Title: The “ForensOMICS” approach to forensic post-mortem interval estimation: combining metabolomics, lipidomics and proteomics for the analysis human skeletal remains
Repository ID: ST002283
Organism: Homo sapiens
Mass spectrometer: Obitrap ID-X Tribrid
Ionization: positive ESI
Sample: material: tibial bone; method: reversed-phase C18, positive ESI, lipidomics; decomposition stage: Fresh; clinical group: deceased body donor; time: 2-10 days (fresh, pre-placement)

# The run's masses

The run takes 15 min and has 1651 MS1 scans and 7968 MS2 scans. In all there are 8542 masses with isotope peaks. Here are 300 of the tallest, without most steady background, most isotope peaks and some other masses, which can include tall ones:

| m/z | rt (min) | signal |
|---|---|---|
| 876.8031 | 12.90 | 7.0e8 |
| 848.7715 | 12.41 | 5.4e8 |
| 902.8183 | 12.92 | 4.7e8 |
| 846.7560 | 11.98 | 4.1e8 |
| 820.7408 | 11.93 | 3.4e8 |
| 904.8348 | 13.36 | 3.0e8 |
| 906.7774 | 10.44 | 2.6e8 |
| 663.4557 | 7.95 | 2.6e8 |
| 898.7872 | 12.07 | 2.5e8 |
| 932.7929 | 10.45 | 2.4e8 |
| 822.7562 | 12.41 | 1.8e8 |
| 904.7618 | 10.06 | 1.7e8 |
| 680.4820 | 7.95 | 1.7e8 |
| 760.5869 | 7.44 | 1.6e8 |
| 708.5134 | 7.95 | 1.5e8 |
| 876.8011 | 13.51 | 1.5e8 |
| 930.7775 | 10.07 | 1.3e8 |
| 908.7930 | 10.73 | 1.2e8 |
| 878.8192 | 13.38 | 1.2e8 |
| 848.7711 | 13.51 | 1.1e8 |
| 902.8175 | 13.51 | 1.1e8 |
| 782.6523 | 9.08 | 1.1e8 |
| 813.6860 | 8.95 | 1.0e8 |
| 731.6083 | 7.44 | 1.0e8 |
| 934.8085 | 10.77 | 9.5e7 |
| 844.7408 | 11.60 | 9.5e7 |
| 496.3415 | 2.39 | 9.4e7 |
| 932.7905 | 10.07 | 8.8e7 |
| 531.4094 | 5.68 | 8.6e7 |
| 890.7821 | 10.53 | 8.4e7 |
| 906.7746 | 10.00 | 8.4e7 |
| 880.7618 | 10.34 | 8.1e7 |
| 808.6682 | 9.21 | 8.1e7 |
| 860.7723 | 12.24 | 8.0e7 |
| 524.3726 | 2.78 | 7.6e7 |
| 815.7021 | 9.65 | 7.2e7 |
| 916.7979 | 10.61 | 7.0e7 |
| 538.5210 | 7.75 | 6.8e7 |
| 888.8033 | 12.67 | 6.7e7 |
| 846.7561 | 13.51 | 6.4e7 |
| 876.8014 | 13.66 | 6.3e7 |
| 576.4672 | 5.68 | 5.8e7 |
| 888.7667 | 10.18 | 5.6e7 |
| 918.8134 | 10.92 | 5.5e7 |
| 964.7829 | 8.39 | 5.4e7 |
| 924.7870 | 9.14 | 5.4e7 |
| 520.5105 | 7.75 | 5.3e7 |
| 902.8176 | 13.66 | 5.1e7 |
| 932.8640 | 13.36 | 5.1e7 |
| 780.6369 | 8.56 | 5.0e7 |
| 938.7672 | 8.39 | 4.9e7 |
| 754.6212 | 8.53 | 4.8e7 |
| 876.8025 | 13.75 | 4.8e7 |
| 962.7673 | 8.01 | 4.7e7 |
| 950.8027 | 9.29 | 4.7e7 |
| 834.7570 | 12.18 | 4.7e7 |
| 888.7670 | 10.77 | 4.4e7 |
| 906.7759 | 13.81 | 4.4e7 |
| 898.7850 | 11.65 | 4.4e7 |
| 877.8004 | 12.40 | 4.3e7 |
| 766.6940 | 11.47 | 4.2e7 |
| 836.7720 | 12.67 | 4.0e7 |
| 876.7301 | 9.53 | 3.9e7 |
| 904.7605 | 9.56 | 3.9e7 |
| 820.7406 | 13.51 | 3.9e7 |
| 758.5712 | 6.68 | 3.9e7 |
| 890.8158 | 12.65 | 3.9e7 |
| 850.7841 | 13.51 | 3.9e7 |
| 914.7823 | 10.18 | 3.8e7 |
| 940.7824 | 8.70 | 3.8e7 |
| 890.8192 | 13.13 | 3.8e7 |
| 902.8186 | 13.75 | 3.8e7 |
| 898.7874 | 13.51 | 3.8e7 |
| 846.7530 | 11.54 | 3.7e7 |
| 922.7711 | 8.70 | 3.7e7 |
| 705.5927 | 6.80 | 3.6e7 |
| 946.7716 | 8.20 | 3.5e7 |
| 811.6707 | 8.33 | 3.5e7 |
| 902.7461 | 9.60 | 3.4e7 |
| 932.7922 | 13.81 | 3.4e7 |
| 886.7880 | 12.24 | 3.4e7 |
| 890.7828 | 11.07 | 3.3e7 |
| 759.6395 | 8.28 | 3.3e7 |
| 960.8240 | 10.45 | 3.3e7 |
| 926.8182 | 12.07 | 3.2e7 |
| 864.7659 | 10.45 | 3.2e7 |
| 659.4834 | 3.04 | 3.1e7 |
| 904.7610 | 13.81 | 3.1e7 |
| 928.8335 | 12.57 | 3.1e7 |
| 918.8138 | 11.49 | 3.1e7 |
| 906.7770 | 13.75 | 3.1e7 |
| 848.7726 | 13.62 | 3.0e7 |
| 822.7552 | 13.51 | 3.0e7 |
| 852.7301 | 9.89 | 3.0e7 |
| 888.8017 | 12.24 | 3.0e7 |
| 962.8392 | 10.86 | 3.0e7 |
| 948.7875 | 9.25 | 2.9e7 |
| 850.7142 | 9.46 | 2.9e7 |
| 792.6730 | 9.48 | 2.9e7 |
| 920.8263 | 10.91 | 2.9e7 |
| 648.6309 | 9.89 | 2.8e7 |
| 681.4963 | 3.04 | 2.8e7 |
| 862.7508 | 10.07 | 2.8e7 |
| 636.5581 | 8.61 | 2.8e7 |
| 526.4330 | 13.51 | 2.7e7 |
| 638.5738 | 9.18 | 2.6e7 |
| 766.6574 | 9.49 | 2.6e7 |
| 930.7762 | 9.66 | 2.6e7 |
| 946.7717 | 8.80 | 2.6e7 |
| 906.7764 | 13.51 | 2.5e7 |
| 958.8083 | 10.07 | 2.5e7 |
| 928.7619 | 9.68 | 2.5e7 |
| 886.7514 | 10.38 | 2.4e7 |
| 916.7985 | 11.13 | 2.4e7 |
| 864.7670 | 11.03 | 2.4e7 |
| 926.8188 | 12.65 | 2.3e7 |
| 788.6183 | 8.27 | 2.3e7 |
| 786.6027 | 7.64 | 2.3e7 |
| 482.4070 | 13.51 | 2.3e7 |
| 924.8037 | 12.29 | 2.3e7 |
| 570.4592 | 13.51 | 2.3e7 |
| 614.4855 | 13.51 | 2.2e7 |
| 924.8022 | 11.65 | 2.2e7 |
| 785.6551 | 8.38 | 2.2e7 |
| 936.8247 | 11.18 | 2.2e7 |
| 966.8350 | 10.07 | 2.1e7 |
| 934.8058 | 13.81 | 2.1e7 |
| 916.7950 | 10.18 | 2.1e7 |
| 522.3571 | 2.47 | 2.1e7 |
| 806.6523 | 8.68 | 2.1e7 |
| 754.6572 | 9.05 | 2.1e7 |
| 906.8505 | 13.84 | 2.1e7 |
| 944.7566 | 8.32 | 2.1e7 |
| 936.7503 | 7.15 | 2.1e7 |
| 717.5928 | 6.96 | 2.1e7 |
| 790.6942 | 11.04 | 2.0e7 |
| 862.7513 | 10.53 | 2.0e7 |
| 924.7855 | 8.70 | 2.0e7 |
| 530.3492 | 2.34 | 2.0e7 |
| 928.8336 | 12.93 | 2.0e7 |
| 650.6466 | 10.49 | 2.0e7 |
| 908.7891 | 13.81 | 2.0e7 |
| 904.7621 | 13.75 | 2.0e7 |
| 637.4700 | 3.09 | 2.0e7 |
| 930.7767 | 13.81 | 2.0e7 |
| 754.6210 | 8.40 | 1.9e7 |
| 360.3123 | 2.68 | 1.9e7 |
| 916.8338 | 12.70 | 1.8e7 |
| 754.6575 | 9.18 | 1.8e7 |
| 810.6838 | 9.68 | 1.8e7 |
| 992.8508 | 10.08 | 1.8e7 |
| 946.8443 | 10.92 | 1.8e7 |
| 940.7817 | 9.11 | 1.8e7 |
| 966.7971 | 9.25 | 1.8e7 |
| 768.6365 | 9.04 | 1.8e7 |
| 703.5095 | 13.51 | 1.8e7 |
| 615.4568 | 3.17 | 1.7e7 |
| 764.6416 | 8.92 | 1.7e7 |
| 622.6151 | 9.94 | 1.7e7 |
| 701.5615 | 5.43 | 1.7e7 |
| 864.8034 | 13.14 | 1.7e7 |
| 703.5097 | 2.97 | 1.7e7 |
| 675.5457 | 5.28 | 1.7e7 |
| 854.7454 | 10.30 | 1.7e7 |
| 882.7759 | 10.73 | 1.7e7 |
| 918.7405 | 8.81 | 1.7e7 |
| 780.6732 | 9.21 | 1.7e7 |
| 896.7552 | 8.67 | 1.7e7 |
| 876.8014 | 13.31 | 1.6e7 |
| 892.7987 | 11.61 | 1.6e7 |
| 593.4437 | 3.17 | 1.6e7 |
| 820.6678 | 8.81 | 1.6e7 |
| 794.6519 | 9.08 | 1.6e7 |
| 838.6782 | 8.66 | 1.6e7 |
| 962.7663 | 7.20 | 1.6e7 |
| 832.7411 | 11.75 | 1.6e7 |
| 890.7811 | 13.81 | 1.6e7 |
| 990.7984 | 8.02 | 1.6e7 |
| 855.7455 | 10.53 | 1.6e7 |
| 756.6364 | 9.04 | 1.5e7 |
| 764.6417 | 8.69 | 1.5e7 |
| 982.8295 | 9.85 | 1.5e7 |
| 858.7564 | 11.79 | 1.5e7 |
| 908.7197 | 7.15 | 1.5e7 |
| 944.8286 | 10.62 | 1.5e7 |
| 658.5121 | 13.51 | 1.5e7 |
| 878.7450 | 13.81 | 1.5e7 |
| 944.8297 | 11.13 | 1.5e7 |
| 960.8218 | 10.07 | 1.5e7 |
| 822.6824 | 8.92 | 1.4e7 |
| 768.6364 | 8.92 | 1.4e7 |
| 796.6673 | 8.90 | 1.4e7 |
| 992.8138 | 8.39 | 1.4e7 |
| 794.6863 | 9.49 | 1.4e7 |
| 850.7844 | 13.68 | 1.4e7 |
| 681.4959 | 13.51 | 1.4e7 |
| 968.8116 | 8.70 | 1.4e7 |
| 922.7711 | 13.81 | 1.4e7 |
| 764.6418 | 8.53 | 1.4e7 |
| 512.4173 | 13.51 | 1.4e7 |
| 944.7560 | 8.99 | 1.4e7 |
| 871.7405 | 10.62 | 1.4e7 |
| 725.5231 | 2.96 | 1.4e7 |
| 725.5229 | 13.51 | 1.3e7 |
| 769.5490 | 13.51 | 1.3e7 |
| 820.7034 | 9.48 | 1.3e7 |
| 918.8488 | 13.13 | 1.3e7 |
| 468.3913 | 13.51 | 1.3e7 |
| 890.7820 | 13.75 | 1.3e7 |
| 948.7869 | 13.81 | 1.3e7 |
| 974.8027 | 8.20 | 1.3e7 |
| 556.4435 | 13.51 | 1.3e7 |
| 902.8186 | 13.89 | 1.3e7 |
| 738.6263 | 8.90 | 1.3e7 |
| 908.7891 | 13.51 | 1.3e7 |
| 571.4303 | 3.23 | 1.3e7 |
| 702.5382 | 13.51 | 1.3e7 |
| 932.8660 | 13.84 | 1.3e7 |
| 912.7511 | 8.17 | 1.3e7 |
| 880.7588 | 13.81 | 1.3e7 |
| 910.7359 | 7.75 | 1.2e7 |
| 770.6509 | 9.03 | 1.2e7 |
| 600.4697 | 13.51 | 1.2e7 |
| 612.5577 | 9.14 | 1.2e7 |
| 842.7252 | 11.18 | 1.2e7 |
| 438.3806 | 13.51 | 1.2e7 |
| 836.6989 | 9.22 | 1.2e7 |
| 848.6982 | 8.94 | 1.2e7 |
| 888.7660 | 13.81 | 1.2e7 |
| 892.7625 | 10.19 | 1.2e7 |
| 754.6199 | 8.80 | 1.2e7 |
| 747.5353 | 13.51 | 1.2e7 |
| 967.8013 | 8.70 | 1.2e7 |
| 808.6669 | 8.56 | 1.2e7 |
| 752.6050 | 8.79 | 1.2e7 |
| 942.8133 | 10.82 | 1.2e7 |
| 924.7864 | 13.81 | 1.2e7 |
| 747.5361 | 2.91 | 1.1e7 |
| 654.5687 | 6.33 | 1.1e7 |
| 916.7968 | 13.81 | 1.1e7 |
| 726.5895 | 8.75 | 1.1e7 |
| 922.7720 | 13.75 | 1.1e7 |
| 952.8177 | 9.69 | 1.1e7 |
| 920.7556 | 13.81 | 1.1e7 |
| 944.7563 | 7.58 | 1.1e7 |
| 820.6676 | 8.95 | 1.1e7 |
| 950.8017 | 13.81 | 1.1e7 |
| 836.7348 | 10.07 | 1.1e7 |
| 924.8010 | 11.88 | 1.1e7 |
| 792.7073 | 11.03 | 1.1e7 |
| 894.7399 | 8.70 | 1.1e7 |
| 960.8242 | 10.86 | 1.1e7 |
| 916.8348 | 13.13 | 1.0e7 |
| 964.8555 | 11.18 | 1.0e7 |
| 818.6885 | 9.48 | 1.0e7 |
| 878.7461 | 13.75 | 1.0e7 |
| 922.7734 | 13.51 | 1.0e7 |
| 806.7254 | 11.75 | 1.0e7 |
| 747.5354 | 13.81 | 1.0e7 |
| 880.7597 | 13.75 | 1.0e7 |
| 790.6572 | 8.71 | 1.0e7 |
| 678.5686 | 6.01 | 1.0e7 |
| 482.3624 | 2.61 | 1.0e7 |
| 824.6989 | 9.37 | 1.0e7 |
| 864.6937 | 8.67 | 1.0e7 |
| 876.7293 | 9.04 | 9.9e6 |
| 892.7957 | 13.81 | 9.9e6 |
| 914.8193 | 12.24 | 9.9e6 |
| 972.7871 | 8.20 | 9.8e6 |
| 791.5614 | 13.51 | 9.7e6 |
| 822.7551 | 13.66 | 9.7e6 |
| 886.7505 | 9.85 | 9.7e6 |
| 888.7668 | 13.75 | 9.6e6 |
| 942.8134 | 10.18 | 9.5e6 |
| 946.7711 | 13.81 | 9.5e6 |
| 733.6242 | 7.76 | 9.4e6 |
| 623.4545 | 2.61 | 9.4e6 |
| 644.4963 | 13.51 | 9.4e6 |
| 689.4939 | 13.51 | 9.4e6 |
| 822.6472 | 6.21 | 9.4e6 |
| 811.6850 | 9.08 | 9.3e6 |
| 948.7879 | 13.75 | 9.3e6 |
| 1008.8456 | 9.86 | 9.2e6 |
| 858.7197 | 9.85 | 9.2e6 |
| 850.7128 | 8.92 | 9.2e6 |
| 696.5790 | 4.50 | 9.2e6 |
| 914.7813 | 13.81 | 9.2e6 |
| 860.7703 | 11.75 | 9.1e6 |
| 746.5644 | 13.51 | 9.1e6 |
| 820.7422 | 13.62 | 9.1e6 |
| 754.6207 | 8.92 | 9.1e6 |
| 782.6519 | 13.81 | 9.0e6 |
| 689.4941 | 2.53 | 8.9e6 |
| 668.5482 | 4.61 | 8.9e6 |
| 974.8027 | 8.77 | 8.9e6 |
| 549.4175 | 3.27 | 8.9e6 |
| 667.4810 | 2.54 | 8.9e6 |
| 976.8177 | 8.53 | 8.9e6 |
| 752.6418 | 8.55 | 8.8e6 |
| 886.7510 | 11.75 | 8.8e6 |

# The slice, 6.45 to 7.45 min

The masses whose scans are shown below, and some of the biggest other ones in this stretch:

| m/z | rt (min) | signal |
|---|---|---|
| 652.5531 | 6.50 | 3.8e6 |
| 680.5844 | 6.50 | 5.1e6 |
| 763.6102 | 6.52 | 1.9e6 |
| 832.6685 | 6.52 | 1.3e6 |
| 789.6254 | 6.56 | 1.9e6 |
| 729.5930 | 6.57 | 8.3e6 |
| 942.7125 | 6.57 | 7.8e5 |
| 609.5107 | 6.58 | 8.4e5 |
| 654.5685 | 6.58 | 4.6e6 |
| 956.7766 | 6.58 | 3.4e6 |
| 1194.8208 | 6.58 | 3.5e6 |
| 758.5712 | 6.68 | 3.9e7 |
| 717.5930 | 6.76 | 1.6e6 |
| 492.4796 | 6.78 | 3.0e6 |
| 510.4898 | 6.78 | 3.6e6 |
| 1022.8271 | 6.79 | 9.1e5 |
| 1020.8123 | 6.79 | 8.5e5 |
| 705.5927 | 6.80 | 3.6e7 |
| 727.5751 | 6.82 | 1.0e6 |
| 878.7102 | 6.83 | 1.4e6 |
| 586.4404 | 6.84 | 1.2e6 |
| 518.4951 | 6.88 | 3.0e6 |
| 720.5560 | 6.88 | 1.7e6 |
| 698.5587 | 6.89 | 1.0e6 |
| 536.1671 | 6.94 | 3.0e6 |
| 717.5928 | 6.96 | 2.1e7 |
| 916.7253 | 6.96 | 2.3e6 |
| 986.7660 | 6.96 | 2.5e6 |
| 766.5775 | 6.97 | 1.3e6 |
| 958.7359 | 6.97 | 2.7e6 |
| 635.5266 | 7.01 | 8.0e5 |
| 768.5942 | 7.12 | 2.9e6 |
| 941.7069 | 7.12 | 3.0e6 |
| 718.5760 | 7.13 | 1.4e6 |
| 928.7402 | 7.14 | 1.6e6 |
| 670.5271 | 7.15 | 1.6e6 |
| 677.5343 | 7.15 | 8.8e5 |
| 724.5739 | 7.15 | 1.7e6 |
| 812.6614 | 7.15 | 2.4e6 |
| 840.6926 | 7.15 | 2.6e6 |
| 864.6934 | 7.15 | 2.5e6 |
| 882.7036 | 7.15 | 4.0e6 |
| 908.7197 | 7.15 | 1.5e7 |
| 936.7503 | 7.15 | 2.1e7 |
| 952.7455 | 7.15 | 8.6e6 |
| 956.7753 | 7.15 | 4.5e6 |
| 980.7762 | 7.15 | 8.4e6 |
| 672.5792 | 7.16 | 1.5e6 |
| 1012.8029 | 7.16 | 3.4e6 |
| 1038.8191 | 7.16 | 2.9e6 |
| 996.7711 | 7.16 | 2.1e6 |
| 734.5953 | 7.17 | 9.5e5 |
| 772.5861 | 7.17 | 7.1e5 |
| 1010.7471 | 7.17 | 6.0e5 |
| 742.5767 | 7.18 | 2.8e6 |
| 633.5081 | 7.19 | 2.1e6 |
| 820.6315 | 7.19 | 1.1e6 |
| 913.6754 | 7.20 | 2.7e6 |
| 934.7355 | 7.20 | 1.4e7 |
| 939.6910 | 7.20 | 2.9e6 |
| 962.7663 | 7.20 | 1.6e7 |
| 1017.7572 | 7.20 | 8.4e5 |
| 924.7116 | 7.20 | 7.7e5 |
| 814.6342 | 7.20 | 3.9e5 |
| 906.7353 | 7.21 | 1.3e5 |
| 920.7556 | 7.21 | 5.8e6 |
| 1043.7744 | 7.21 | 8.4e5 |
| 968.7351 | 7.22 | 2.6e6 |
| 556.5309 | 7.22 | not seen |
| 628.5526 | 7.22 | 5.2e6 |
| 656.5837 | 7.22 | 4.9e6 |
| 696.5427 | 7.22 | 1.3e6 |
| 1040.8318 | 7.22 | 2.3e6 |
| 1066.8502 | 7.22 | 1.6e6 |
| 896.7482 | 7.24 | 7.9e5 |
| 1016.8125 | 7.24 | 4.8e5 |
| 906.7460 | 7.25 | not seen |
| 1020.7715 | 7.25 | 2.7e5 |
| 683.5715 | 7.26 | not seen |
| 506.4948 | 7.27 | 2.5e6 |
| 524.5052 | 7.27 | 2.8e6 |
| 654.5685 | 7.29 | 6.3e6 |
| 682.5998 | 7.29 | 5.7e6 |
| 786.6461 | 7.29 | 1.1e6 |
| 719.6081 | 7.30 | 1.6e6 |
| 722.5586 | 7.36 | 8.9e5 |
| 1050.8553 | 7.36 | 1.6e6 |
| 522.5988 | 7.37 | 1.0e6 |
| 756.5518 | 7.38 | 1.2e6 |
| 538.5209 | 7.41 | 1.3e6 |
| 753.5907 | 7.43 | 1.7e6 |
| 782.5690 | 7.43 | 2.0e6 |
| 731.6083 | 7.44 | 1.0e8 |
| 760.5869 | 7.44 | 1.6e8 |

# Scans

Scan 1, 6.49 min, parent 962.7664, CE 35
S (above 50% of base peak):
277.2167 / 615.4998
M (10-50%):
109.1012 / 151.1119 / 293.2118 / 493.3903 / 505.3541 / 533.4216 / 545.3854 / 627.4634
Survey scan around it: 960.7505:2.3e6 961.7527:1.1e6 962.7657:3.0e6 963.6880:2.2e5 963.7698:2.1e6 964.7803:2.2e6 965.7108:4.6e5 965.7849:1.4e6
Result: Ion formula probably C57H104NO10+.
Peak formulas, by exact mass: 109.1012: C8H13+ | 151.1119: C10H15O+ | 277.2167: C18H29O2+ | 293.2118: C18H29O3+ | 493.3903: C30H53O5+ | 505.3541: C30H49O6+ | 533.4216: C33H57O5+ | 545.3854: C33H53O6+ | 615.4998: C39H67O5+

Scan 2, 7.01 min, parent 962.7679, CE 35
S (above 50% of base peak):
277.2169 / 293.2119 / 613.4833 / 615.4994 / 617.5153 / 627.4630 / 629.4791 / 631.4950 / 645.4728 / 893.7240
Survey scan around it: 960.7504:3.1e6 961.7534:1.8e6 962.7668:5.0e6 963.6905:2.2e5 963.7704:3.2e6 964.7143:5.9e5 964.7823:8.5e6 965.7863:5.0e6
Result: Not annotated.

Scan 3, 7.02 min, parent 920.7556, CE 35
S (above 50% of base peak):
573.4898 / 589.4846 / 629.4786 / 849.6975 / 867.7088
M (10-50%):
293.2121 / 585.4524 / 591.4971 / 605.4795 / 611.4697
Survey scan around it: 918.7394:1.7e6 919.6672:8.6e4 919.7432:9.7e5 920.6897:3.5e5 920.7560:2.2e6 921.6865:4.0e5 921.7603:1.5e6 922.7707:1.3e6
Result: Ion formula probably C55H102NO9+.
Peak formulas, by exact mass: 293.2121: C18H29O3+ | 573.4898: C37H65O4+ | 589.4846: C37H65O5+ | 591.4971: C37H67O5+ | 605.4795: C37H65O6+ | 849.6975: C55H93O6+ | 867.7088: C55H95O7+ (loss of 2 H2O + NH3)

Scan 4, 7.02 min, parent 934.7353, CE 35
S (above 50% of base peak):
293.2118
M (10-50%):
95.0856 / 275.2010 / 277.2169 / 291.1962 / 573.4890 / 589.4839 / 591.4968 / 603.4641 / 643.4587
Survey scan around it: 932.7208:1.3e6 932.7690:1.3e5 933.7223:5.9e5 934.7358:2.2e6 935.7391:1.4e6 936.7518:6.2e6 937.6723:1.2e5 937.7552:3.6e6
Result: Ion formula probably C55H100NO10+.
Peak formulas, by exact mass: 95.0856: C7H11+ | 275.2010: C18H27O2+ | 277.2169: C18H29O2+ | 291.1962: C18H27O3+ | 293.2118: C18H29O3+ | 573.4890: C37H65O4+ | 589.4839: C37H65O5+ | 591.4968: C37H67O5+ | 603.4641: C37H63O6+

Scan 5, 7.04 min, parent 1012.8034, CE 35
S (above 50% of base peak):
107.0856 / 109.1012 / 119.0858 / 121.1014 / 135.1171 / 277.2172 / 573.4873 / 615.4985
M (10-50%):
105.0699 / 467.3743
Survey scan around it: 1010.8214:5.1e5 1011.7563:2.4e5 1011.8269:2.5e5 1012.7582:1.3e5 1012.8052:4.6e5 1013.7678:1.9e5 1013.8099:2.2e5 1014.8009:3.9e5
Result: Ion formula probably C58H110NO12+. A better scan would help confirm this.
Peak formulas, by exact mass: 105.0699: C8H9+ | 107.0856: C8H11+ | 109.1012: C8H13+ | 119.0858: C9H11+ | 277.2172: C18H29O2+ | 467.3743: C28H51O5+ | 573.4873: C37H65O4+

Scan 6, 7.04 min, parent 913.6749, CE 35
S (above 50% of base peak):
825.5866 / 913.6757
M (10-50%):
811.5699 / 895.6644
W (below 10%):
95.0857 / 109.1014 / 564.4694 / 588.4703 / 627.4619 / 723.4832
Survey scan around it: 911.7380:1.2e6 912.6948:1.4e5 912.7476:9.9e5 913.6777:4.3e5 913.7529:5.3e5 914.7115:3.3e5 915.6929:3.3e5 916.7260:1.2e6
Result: Fragments with one fitting formula: 109.1014 C8H13+, 95.0857 C7H11+. The spectrum may be mixed.

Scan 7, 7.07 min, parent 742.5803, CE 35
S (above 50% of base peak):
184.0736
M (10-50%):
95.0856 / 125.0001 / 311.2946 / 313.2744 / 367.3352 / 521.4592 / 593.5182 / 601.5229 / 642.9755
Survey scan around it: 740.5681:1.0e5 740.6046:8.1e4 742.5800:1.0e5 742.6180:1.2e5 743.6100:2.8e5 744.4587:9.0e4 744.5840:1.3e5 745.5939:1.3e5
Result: Fragments with one fitting formula: 95.0856 C7H11+. The spectrum may be mixed.

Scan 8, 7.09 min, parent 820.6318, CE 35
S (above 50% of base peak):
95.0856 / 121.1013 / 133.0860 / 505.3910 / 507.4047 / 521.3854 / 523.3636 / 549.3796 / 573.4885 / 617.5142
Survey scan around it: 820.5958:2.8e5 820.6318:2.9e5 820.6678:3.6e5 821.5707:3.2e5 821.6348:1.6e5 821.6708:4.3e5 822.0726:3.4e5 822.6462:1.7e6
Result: Fragments with one fitting formula: 133.0860 C6H13O3+, 95.0856 C7H11+. Often a marker: 133.0860 (polyethylene glycol unit); isomers are possible. The spectrum may be mixed.

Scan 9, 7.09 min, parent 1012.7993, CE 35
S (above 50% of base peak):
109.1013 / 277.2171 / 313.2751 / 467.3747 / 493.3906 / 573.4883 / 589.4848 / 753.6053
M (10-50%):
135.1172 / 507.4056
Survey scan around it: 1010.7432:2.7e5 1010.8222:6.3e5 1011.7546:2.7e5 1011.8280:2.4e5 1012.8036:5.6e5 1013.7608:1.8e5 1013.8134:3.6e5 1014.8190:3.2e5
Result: Ion formula probably C58H110NO12+. A better scan would help confirm this.
Peak formulas, by exact mass: 109.1013: C8H13+ | 277.2171: C18H29O2+ | 313.2751: C19H37O3+ | 467.3747: C28H51O5+ | 493.3906: C30H53O5+ | 507.4056: C31H55O5+ | 573.4883: C37H65O4+ | 589.4848: C37H65O5+

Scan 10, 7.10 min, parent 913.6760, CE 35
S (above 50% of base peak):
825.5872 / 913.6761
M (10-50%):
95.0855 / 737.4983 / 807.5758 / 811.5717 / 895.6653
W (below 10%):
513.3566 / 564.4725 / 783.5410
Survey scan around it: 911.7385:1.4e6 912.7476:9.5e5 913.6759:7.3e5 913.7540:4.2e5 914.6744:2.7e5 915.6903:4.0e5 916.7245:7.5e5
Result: Losses from the precursor: H2O to 895.6653. Fragments with one fitting formula: 95.0855 C7H11+.

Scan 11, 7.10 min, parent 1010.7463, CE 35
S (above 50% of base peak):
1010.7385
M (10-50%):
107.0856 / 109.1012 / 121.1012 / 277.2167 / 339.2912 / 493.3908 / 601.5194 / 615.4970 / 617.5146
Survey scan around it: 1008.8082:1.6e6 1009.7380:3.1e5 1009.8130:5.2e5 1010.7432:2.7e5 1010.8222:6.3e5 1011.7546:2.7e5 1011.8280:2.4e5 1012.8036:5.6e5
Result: Fragments with one fitting formula: 109.1012 C8H13+, 107.0856 C8H11+. The spectrum may be mixed.

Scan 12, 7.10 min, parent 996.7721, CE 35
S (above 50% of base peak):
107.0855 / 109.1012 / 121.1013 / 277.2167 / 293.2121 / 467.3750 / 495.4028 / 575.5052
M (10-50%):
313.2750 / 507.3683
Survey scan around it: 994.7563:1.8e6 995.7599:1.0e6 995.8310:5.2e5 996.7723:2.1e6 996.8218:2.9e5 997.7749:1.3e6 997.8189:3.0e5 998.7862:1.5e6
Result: Fragments with one fitting formula: 109.1012 C8H13+, 107.0855 C8H11+.

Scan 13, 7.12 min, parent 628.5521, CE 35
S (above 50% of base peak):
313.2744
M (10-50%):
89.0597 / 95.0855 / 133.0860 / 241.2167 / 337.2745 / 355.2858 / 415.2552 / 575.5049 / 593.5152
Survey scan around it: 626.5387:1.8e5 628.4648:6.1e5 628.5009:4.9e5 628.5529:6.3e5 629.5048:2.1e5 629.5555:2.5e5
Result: Ion formula probably C37H74NO6+. The spectrum may be mixed.
Peak formulas, by exact mass: 95.0855: C7H11+ | 241.2167: C15H29O2+ | 313.2744: C19H37O3+ | 337.2745: C21H37O3+ | 355.2858: C21H39O4+ | 575.5049: C37H67O4+ (loss of 2 H2O + NH3) | 593.5152: C37H69O5+ (loss of H2O + NH3)

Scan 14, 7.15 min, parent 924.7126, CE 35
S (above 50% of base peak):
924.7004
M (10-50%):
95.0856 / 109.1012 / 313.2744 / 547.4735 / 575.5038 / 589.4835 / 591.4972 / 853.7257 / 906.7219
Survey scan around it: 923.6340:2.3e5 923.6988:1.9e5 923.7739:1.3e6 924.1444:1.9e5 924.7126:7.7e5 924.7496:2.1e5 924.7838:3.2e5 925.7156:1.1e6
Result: Fragments with one fitting formula: 109.1012 C8H13+, 95.0856 C7H11+.

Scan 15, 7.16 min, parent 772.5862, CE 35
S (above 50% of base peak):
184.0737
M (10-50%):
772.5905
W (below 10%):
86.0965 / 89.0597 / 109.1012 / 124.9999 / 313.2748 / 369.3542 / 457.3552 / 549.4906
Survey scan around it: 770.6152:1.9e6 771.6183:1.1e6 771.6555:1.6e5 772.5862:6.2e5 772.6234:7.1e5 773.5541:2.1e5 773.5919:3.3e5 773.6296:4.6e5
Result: Likely formula C43H82NO8P ([M+H]+, ion C43H83NO8P+). Class: Glycerophospholipids.
Peak formulas, by exact mass: 86.0965: C5H12N+ | 124.9999: C2H6O4P+ | 184.0737: C5H15NO4P+ | 313.2748: C19H37O3+ | 772.5905: C43H83NO8P+ (precursor)

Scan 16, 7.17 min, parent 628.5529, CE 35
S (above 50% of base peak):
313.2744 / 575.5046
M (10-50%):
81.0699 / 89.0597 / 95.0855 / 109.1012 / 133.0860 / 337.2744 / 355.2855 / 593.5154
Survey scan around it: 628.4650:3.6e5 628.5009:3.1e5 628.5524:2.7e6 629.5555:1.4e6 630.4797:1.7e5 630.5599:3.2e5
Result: Likely formula C37H70O6 ([M+NH4]+, ion C37H74NO6+).
Peak formulas, by exact mass: 81.0699: C6H9+ | 95.0855: C7H11+ | 109.1012: C8H13+ | 313.2744: C19H37O3+ | 337.2744: C21H37O3+ | 355.2855: C21H39O4+ | 575.5046: C37H67O4+ (loss of 2 H2O + NH3) | 593.5154: C37H69O5+ (loss of H2O + NH3)

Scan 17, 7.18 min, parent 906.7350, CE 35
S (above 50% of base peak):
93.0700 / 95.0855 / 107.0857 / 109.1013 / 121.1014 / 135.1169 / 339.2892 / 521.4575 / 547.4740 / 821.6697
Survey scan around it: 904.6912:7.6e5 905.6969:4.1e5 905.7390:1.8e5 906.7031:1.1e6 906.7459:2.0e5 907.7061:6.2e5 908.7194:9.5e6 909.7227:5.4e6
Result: Fragments with one fitting formula: 109.1013 C8H13+, 107.0857 C8H11+, 95.0855 C7H11+, 93.0700 C7H9+.

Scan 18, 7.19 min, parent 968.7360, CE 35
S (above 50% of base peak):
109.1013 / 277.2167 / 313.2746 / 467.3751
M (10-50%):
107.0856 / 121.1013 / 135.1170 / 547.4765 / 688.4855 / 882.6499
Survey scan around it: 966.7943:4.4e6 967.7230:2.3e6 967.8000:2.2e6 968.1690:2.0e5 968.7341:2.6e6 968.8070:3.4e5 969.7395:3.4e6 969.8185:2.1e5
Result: Fragments with one fitting formula: 109.1013 C8H13+, 107.0856 C8H11+.

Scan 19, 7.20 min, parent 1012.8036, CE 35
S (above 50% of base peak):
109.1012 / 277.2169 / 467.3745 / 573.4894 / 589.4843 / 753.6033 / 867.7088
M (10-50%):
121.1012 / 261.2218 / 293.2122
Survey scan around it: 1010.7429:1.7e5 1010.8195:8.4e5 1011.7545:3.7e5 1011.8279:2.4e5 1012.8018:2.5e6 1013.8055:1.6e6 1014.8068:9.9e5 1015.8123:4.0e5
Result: Ion formula probably C58H110NO12+. A better scan would help confirm this.
Peak formulas, by exact mass: 109.1012: C8H13+ | 261.2218: C18H29O+ | 277.2169: C18H29O2+ | 293.2122: C18H29O3+ | 467.3745: C28H51O5+ | 573.4894: C37H65O4+ | 589.4843: C37H65O5+ | 867.7088: C55H95O7+

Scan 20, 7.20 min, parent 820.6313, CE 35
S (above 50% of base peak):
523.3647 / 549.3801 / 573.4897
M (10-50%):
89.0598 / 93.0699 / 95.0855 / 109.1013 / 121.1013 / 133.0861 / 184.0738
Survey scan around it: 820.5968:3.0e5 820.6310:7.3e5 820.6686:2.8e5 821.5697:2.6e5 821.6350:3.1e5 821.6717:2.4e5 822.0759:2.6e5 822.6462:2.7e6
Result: Fragments with one fitting formula: 133.0861 C6H13O3+, 109.1013 C8H13+, 95.0855 C7H11+, 93.0699 C7H9+, 89.0598 C4H9O2+. Often a marker: 133.0861 (polyethylene glycol unit), 89.0598 (polyethylene glycol unit); isomers are possible.

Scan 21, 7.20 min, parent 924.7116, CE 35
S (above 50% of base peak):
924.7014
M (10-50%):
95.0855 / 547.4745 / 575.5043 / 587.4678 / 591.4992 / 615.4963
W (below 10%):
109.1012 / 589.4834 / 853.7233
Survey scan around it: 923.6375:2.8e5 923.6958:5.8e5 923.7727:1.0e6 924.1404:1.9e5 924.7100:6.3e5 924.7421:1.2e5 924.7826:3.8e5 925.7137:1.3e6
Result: Fragments with one fitting formula: 109.1012 C8H13+, 95.0855 C7H11+. The spectrum may be mixed.

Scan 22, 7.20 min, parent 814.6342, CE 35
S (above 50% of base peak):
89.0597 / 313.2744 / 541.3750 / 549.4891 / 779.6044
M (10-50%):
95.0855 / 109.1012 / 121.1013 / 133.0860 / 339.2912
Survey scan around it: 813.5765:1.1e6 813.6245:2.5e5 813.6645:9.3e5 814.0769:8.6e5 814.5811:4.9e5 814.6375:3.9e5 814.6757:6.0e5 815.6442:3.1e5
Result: Ion formula probably C46H89NO8P+. The call may need more than this one scan. The spectrum may be mixed.
Peak formulas, by exact mass: 95.0855: C7H11+ | 109.1012: C8H13+ | 313.2744: C19H37O3+ | 339.2912: C24H37N+• | 549.4891: C35H65O4+

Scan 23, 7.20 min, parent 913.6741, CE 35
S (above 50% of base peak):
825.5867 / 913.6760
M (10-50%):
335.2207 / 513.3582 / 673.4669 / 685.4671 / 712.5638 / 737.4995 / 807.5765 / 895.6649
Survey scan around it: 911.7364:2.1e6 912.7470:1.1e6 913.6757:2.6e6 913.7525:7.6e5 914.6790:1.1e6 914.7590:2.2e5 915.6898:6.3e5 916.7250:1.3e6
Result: Losses from the precursor: H2O to 895.6649.

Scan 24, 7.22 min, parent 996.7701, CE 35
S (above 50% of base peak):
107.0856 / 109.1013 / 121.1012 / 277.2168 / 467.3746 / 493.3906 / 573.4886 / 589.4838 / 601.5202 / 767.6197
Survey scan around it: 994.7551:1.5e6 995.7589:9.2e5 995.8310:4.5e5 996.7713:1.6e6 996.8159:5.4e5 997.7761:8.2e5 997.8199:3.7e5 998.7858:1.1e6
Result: Fragments with one fitting formula: 109.1013 C8H13+, 107.0856 C8H11+.

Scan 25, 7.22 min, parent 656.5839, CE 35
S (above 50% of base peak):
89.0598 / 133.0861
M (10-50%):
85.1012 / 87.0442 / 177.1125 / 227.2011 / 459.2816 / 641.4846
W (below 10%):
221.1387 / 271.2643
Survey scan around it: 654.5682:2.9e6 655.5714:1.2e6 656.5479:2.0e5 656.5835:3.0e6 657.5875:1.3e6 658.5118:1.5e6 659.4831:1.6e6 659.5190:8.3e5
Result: Ion formula probably C39H78NO6+.
Peak formulas, by exact mass: 85.1012: C6H13+ | 87.0442: C4H7O2+ | 227.2011: C14H27O2+ | 271.2643: C17H35O2+

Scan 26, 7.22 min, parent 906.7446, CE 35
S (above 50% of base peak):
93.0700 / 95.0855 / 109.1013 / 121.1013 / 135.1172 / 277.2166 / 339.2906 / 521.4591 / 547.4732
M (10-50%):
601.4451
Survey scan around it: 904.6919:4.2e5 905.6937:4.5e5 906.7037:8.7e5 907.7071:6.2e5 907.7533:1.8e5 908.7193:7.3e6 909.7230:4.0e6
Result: Fragments with one fitting formula: 109.1013 C8H13+, 95.0855 C7H11+, 93.0700 C7H9+.

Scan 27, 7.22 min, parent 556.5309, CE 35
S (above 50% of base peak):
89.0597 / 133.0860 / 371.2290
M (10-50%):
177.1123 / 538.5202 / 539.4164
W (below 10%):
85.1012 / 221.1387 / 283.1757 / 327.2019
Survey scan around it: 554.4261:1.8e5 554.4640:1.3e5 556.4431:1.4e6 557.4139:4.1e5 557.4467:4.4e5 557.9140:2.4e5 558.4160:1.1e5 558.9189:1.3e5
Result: Ion formula probably C34H70NO4+.
Peak formulas, by exact mass: 85.1012: C6H13+ | 538.5202: C34H68NO3+ (loss of H2O)

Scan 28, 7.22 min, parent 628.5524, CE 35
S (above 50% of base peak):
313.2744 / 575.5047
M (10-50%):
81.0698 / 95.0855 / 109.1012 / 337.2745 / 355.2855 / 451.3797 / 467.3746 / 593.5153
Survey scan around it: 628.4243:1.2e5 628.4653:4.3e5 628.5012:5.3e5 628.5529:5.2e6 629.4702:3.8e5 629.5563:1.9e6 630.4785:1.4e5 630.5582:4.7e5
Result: Likely formula C37H70O6 ([M+NH4]+, ion C37H74NO6+).
Peak formulas, by exact mass: 81.0698: C6H9+ | 95.0855: C7H11+ | 109.1012: C8H13+ | 313.2744: C19H37O3+ | 337.2745: C21H37O3+ | 355.2855: C21H39O4+ | 575.5047: C37H67O4+ (loss of 2 H2O + NH3) | 593.5153: C37H69O5+ (loss of H2O + NH3)

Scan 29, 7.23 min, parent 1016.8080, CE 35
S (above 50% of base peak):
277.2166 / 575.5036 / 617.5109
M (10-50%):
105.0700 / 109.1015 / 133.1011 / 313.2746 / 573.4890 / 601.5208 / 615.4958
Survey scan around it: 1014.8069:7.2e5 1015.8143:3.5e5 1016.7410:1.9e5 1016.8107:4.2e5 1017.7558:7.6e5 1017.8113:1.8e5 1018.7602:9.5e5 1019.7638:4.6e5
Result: Fragments with one fitting formula: 133.1011 C10H13+, 109.1015 C8H13+, 105.0700 C8H9+.

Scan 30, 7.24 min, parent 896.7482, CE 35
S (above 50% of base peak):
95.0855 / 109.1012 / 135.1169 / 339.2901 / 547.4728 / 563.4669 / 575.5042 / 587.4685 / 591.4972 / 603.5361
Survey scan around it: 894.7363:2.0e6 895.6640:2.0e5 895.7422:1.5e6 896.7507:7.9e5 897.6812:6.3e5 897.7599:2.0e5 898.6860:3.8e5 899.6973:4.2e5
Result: Fragments with one fitting formula: 109.1012 C8H13+, 95.0855 C7H11+.

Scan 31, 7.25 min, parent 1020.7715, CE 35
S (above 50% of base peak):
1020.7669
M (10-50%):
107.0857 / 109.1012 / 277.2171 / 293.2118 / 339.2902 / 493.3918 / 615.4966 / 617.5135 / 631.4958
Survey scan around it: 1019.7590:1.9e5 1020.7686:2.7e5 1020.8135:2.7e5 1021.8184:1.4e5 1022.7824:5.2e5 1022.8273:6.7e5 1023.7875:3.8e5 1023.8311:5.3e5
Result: Fragments with one fitting formula: 109.1012 C8H13+, 107.0857 C8H11+. The spectrum may be mixed.

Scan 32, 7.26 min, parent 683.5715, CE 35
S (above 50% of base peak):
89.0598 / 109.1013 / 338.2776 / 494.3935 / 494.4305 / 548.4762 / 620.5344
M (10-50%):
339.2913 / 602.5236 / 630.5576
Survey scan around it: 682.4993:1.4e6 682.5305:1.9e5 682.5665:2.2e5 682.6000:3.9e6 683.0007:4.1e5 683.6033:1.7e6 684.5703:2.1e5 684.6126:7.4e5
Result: Fragments with one fitting formula: 109.1013 C8H13+, 89.0598 C4H9O2+. Often a marker: 89.0598 (polyethylene glycol unit); isomers are possible.

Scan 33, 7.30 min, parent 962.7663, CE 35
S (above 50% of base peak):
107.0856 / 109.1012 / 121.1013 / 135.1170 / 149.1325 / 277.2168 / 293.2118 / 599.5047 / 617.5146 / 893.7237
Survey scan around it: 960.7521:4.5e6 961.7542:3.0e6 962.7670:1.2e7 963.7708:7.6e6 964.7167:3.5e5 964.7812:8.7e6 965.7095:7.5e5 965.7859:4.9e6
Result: Fragments with one fitting formula: 149.1325 C11H17+, 109.1012 C8H13+, 107.0856 C8H11+.

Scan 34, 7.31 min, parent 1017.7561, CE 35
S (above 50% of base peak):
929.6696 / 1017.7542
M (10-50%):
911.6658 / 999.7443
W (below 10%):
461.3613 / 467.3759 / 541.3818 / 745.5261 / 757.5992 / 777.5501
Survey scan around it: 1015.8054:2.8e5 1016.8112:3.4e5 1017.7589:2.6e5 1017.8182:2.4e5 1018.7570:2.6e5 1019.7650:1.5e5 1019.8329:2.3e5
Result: Losses from the precursor: H2O to 999.7443.

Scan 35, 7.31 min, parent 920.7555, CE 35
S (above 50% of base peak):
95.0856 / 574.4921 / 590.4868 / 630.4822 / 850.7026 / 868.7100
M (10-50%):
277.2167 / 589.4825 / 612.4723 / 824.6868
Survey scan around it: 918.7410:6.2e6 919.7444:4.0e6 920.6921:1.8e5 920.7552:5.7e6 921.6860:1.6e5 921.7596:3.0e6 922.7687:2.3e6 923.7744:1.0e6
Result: Fragments with one fitting formula: 95.0856 C7H11+.

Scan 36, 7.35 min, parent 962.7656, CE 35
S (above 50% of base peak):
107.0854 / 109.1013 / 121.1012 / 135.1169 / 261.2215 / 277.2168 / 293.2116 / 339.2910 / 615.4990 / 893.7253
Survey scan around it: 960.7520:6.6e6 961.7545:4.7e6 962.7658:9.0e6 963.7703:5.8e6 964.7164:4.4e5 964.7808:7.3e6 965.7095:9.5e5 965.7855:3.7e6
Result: Fragments with one fitting formula: 109.1013 C8H13+, 107.0854 C8H11+.

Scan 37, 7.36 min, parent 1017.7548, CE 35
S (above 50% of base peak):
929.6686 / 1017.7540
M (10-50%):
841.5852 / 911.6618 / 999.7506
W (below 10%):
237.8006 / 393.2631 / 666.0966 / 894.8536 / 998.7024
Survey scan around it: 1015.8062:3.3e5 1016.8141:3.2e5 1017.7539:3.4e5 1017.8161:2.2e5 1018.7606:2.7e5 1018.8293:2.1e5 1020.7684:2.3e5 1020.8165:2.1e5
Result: Unknown.

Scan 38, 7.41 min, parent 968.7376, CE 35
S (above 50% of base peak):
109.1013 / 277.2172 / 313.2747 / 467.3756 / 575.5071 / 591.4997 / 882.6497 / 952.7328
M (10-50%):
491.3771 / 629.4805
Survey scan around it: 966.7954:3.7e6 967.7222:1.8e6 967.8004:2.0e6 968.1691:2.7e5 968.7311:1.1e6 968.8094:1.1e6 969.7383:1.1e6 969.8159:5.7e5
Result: Fragments with one fitting formula: 109.1013 C8H13+. The spectrum may be mixed.

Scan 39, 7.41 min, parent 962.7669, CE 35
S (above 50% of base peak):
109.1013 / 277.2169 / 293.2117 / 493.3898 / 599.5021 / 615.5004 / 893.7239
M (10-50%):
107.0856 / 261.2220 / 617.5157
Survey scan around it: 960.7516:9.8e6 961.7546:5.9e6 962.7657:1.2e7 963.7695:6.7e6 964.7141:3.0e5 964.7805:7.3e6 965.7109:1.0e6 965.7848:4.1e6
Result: Ion formula probably C57H104NO10+. Another ion of the same compound would help confirm this.
Peak formulas, by exact mass: 107.0856: C8H11+ | 109.1013: C8H13+ | 261.2220: C18H29O+ | 277.2169: C18H29O2+ | 293.2117: C18H29O3+ | 493.3898: C30H53O5+ | 599.5021: C39H67O4+ | 615.5004: C39H67O5+ | 617.5157: C39H69O5+

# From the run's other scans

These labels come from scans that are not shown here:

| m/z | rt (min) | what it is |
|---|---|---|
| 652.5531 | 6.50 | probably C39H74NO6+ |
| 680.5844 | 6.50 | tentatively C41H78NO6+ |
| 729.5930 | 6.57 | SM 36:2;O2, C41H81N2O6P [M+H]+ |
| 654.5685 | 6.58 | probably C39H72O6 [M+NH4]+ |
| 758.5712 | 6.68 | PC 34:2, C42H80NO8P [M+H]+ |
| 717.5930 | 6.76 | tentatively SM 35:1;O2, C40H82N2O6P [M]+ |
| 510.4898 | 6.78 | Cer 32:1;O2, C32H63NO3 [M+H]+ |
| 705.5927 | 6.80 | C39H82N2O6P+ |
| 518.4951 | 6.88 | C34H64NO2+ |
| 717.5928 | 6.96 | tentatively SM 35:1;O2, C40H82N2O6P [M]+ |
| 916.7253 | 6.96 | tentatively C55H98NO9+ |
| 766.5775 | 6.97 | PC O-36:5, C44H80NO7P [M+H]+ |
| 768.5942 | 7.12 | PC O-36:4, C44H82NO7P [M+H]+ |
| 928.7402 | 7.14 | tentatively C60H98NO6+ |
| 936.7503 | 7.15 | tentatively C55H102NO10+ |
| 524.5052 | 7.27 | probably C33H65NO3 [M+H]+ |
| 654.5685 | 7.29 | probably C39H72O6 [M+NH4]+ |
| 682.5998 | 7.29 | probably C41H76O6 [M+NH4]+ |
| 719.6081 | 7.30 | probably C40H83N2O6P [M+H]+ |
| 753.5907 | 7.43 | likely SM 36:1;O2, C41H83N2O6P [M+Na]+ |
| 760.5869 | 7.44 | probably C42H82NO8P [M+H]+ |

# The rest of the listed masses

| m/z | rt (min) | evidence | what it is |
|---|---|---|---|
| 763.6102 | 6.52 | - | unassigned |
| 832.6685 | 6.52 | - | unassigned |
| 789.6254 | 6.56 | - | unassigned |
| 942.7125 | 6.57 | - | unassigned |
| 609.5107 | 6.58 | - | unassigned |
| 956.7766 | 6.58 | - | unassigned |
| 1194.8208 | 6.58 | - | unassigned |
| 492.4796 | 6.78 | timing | probably [M+H-H2O]+ of the molecule that gives 510.4898 (Cer 32:1;O2) |
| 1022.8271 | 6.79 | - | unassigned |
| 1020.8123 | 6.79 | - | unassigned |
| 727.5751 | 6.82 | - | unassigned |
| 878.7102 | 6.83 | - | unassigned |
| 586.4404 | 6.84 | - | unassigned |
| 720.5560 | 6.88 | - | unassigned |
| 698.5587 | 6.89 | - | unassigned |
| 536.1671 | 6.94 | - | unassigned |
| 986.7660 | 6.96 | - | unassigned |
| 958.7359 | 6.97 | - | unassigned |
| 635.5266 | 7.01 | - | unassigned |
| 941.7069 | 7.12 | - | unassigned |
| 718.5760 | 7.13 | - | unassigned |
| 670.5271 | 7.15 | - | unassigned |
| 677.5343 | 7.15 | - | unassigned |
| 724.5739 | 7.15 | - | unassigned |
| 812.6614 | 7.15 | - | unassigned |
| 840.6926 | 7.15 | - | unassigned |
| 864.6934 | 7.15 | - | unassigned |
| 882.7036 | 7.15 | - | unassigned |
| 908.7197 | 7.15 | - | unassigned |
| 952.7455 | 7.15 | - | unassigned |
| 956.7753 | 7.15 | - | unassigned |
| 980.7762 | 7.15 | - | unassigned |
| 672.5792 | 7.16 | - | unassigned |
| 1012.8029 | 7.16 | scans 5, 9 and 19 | tentatively C58H110NO12+ |
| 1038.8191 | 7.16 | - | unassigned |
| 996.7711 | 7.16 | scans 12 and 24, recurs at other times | unassigned (perhaps background, or a peak's tail) |
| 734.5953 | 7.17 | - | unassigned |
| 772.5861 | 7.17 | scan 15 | probably C43H82NO8P [M+H]+ |
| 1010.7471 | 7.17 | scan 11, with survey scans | probably an isotope peak of 1009.7399 |
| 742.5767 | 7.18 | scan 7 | unassigned |
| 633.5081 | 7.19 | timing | probably [M+Na]+ of the molecule that gives 628.5526 (C37H70O6) |
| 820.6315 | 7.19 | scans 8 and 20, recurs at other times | unassigned (perhaps background, or a peak's tail) |
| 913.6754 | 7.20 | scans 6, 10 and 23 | unassigned |
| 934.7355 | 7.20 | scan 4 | tentatively C55H100NO10+ |
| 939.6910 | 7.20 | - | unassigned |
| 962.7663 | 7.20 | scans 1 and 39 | tentatively C57H104NO10+ |
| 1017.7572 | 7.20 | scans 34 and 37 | unassigned |
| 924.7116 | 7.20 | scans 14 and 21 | unassigned |
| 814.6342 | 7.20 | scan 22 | tentatively C46H89NO8P+ (the spectrum may be mixed) |
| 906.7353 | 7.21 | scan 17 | unassigned |
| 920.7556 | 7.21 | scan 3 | tentatively C55H102NO9+ |
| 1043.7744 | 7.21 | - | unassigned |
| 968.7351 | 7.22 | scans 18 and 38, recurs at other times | unassigned (perhaps background, or a peak's tail) |
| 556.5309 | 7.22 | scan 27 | tentatively C34H70NO4+ (not in the survey scan, so doubtful) |
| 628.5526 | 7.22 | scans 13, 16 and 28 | probably C37H70O6 [M+NH4]+ |
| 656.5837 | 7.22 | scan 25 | tentatively C39H78NO6+ |
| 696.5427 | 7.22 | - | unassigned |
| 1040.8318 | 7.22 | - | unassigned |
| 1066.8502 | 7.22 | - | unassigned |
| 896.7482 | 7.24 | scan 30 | unassigned |
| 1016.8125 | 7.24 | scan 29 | unassigned |
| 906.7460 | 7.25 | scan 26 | unassigned |
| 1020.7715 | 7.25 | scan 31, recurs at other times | unassigned (perhaps background, or a peak's tail) |
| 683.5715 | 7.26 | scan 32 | unassigned |
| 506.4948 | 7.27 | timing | probably [M+H-H2O]+ of the molecule that gives 524.5052 (C33H65NO3) |
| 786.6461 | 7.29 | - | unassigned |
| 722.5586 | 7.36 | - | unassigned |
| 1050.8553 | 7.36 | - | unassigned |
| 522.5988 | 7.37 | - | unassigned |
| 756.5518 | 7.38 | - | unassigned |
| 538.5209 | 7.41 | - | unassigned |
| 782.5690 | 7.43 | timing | probably [M+Na]+ of the molecule that gives 760.5869 (C42H82NO8P) |
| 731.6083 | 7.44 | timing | probably [M+H]+ of the molecule that gives 753.5907 (likely SM 36:1;O2) |

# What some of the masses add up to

- At 6.78 min, 2 masses probably come from one molecule, Cer 32:1;O2 (C32H63NO3): 510.4898 [M+H]+ and 492.4796 [M+H-H2O]+.
- At 7.22 min, 2 masses probably come from one molecule, C37H70O6: 628.5526 [M+NH4]+ and 633.5081 [M+Na]+.
- At 7.27 min, 2 masses probably come from one molecule, C33H65NO3: 524.5052 [M+H]+ and 506.4948 [M+H-H2O]+.
- At 7.43 min, 2 masses probably come from one molecule, likely SM 36:1;O2 (C41H83N2O6P): 753.5907 [M+Na]+ and 731.6083 [M+H]+.
- At 7.44 min, 2 masses probably come from one molecule, C42H82NO8P: 760.5869 [M+H]+ and 782.5690 [M+Na]+.